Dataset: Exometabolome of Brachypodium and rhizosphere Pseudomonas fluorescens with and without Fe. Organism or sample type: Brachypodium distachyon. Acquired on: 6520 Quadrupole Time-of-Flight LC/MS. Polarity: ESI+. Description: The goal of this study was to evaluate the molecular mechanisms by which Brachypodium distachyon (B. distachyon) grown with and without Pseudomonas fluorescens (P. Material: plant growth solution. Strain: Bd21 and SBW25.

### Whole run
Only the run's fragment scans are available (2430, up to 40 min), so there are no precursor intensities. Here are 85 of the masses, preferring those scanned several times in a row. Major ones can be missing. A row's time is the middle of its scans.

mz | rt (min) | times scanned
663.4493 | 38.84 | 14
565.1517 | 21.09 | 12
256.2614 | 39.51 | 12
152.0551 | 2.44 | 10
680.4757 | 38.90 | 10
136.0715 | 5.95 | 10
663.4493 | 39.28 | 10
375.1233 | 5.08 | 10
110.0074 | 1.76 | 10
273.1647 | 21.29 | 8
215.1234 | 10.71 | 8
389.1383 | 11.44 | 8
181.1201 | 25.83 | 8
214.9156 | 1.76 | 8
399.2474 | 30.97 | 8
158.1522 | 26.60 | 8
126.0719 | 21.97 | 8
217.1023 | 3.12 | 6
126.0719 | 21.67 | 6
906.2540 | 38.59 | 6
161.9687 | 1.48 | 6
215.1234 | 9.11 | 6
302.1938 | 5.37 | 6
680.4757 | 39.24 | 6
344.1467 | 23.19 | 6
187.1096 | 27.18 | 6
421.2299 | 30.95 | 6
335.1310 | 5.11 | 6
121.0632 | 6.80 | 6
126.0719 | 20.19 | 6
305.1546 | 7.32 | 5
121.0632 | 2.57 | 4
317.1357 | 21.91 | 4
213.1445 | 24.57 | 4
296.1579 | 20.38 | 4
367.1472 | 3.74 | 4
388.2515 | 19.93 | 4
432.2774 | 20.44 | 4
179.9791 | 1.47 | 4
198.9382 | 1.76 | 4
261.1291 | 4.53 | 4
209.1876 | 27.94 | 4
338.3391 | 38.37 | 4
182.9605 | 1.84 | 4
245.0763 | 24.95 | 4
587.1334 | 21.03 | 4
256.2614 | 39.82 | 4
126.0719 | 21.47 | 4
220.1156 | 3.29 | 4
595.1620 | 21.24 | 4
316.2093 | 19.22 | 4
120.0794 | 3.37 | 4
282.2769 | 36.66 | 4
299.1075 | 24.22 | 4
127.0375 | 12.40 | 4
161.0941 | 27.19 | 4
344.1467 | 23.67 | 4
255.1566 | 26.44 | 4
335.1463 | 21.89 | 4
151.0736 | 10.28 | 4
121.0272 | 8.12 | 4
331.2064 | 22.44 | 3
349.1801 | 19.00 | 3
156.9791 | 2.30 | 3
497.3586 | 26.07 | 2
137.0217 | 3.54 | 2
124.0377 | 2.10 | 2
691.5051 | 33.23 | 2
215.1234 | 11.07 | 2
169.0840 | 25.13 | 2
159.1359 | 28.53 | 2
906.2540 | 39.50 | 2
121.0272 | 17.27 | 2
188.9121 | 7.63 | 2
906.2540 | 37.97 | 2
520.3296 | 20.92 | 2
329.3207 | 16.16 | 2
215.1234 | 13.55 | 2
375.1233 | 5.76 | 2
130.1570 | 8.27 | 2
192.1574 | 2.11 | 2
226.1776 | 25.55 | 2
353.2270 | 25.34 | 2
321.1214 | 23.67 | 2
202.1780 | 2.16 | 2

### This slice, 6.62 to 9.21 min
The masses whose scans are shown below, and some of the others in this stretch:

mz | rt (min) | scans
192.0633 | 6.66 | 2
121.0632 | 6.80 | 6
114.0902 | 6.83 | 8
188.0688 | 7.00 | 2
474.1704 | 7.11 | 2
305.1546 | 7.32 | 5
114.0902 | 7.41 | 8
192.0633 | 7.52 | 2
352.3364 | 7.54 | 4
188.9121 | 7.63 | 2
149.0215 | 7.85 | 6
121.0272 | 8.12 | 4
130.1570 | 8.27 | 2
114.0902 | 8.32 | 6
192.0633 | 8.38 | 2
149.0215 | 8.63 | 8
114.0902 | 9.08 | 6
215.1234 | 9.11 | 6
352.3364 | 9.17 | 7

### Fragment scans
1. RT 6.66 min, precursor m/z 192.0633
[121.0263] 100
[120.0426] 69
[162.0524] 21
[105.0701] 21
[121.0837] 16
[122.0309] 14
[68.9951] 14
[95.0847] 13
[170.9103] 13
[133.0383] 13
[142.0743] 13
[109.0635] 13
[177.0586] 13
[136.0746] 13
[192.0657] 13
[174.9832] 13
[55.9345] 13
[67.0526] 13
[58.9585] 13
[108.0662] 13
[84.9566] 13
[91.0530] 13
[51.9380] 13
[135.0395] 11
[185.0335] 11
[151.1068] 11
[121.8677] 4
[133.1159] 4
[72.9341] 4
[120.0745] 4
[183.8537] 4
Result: Tentative composition C10H10NO3+. This scan alone may not settle the call. Some main peaks are unassigned, so the spectrum may be mixed.

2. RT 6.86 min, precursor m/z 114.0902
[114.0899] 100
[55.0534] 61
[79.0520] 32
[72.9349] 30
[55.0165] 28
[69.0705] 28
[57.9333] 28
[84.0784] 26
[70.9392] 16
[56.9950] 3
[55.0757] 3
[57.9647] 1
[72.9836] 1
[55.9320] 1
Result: Ion formula C6H12NO+; adduct and structure open. This scan alone may not settle the call.

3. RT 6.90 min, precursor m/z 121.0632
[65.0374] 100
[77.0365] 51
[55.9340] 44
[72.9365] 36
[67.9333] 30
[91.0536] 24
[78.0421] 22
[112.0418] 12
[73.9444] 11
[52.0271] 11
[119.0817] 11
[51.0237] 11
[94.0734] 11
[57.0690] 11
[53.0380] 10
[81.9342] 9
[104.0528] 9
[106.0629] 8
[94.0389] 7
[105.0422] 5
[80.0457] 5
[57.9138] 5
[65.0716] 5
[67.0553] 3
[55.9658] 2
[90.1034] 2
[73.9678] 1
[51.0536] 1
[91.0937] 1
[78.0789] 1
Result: Tentative composition C8H9O+. This scan alone may not settle the call. Some main peaks are unassigned, so the spectrum may be mixed.

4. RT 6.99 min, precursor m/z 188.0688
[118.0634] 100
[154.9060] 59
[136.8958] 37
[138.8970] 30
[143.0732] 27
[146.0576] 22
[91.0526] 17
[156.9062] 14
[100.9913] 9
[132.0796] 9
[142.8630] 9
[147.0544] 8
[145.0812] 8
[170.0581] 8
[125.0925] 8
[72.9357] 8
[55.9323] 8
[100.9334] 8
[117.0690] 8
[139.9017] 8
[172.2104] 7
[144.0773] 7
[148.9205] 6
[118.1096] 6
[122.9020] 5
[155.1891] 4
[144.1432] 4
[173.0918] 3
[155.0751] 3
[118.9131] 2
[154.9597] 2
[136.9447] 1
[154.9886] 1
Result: Ion formula C11H10NO2+; adduct and structure open. Some main peaks are unassigned, so the spectrum may be mixed.

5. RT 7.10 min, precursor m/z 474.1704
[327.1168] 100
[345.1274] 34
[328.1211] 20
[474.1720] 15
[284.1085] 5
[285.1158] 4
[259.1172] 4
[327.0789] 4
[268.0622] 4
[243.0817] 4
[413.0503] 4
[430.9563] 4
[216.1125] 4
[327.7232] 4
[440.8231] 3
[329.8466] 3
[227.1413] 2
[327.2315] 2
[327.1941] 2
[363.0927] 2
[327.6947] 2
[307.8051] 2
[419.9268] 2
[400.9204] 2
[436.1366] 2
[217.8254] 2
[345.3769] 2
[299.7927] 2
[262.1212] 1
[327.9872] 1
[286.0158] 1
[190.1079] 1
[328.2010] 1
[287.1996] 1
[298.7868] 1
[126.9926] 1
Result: Ion C20H24N7O7+, likely [M+H]+ of C20H23N7O7; structure open.
Possible structures for C20H23N7O7 [M+H]+ (probability): 44% Folinic acid, Nc1nc(=O)c2c([nH]1)NCC(CNc1ccc(C(=O)NC(CCC(=O)O)C(=O)O)cc1)N2C=O | 13% CN1C(=O)c2nc(N)nc(=O)n2CC1CNc1ccc(C(=O)NC(CCC(=O)O)C(=O)O)cc1 | 12% Nc1nc(O)c2c(n1)NC(CNc1ccc(C(=O)NC(CCC(=O)O)C(=O)O)cc1)CN2C=O | 7% 10-Formyltetrahydrofolate, Nc1nc2c(c(=O)[nH]1)NC(CN(C=O)c1ccc(C(=O)NC(CCC(=O)O)C(=O)O)cc1)CN2 | 24% other
Assigned peaks: 243.0817: C7H11N6O4+ | 284.1085: C9H14N7O4+ | 285.1158: C11H17N4O5+ | 345.1274: C15H17N6O4+ | 474.1720: C20H24N7O7+ precursor

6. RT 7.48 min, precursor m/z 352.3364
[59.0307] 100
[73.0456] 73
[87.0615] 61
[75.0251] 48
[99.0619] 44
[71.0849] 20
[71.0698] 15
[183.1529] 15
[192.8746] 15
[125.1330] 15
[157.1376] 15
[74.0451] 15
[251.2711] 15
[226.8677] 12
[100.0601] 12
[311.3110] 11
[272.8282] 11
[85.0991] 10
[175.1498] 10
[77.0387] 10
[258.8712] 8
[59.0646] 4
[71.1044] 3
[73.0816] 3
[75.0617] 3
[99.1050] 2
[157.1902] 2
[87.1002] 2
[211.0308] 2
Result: Fragments with one fitting formula: 77.0387 C6H5+, 71.0849 C5H11+.

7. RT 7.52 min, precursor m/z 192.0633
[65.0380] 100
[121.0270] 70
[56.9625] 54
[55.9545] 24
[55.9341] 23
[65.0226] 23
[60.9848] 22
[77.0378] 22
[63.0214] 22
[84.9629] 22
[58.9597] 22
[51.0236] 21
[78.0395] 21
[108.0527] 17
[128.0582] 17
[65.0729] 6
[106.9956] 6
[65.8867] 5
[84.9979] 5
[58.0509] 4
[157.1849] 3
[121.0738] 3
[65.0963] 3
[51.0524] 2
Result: Tentative composition C10H10NO3+. This scan alone may not settle the call.

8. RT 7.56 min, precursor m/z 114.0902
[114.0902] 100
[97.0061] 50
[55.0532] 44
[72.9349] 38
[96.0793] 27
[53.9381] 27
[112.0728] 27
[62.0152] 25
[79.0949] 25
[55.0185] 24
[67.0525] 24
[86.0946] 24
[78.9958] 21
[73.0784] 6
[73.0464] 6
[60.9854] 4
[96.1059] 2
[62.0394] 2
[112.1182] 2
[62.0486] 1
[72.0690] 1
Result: Ion C6H12NO+, likely [M+H]+ of C6H11NO; structure open.

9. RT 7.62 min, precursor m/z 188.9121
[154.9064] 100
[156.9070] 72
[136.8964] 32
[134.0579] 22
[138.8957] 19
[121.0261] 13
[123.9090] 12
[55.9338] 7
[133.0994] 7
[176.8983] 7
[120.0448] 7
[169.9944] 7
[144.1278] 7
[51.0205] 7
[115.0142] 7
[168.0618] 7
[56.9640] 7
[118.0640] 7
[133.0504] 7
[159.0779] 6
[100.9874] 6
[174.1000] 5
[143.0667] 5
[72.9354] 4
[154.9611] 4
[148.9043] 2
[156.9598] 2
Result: Likely inorganic or metal-containing ion.

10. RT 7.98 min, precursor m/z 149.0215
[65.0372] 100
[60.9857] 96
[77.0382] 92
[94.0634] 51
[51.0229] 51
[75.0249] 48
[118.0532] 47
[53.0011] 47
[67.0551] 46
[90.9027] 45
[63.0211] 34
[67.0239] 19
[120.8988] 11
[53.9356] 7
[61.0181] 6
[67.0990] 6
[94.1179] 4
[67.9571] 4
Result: Tentative composition C8H5O3+. This scan alone may not settle the call. Some main peaks are unassigned, so the spectrum may be mixed.

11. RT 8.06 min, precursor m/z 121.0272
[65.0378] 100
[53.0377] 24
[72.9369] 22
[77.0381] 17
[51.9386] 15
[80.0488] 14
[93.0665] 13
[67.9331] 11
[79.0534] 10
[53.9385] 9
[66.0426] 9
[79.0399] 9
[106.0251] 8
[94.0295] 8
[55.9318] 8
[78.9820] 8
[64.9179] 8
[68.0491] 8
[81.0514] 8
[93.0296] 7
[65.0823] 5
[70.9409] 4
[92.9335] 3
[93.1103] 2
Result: Ion formula C7H5O2+; adduct and structure open.
Assigned peaks: 65.0378: C5H5+ (C2O2 lost) | 77.0381: C6H5+ (CO2 lost)

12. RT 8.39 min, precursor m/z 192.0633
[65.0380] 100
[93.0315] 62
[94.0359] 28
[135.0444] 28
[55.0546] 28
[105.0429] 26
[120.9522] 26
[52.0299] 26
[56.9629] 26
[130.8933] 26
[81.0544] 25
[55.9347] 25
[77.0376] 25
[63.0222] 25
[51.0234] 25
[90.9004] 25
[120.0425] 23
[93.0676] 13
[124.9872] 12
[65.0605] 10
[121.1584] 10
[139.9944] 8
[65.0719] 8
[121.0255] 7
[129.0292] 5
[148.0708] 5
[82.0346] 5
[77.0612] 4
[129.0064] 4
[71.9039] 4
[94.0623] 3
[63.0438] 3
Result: Tentative composition C10H10NO3+.

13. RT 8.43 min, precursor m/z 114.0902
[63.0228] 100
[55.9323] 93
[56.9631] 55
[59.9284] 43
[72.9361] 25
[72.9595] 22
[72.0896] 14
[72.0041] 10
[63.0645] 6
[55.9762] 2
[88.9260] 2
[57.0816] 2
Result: Ion formula C6H12NO+; adduct and structure open. This scan alone may not settle the call. Some main peaks are unassigned, so the spectrum may be mixed.

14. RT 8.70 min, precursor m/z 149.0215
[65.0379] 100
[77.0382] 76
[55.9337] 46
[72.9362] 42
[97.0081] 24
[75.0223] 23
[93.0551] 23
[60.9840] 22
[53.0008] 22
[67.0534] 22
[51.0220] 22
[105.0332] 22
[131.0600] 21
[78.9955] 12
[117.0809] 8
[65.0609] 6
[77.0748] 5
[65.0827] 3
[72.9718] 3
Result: Tentative composition C8H5O3+. This scan alone may not settle the call.
Assigned peaks: 51.0220: C4H3+ (C4H2O3 lost) | 53.0008: C3HO+ (C5H4O2 lost) | 65.0379: C5H5+ (C3O3 lost) | 77.0382: C6H5+ (C2O3 lost) | 105.0332: C7H5O+ (CO2 lost)

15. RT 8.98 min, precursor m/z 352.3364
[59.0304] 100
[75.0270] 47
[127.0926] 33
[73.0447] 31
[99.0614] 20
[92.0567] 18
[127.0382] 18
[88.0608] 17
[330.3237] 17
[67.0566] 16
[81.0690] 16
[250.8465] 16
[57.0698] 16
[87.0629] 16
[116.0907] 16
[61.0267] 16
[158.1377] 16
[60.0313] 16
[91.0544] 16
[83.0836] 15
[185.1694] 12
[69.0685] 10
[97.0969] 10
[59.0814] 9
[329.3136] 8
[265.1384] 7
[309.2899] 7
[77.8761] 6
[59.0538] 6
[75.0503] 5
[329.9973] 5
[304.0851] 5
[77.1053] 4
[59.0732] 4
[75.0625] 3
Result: Fragments with one fitting formula: 127.0382 C6H7O3+, 91.0544 C7H7+, 81.0690 C6H9+, 69.0685 C5H9+, 57.0698 C4H9+.

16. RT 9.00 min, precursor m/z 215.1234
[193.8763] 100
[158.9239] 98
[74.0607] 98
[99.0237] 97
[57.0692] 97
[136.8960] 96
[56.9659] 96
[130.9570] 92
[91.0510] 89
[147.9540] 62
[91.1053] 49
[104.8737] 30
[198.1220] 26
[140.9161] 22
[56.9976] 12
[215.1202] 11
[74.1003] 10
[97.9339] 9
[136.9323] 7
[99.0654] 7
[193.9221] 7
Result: Fragments with one fitting formula: 99.0654 C3H7N4+, 57.0692 C4H9+.

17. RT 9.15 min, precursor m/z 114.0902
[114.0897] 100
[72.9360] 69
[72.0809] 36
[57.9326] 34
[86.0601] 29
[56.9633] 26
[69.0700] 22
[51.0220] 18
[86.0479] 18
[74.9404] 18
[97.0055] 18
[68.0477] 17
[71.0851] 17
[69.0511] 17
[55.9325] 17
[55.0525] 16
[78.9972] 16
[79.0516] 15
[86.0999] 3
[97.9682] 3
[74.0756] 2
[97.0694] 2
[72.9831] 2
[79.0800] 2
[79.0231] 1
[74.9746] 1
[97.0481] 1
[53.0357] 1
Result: Ion C6H12NO+, likely [M+H]+ of C6H11NO; structure open. Some main peaks are unassigned, so the spectrum may be mixed.

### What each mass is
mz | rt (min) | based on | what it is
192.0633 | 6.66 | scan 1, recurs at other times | tentatively C10H10NO3+ (the spectrum may be mixed) (perhaps background, or a peak's tail)
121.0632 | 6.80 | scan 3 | tentatively C8H9O+ (the spectrum may be mixed)
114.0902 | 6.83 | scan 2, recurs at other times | probably C6H12NO+ (perhaps background, or a peak's tail)
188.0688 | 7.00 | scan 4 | probably C11H10NO2+ (the spectrum may be mixed)
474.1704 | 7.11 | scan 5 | probably C20H23N7O7 [M+H]+
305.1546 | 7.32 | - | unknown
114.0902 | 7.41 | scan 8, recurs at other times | probably C6H11NO [M+H]+ (perhaps background, or a peak's tail)
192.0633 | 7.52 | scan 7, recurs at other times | tentatively C10H10NO3+ (perhaps background, or a peak's tail)
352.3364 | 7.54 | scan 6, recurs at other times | unknown (perhaps background, or a peak's tail)
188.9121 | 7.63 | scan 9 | probably an inorganic or metal-containing ion
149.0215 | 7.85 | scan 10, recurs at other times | tentatively C8H5O3+ (the spectrum may be mixed) (perhaps background, or a peak's tail)
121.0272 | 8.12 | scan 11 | C7H5O2+
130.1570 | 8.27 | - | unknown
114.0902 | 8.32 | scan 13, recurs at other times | probably C6H12NO+ (the spectrum may be mixed) (perhaps background, or a peak's tail)
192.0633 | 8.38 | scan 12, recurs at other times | tentatively C10H10NO3+ (perhaps background, or a peak's tail)
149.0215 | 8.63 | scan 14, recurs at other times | tentatively C8H5O3+ (perhaps background, or a peak's tail)
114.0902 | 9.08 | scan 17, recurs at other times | probably C6H11NO [M+H]+ (the spectrum may be mixed) (perhaps background, or a peak's tail)
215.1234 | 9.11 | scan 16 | unknown
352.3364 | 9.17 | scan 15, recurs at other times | unknown (perhaps background, or a peak's tail)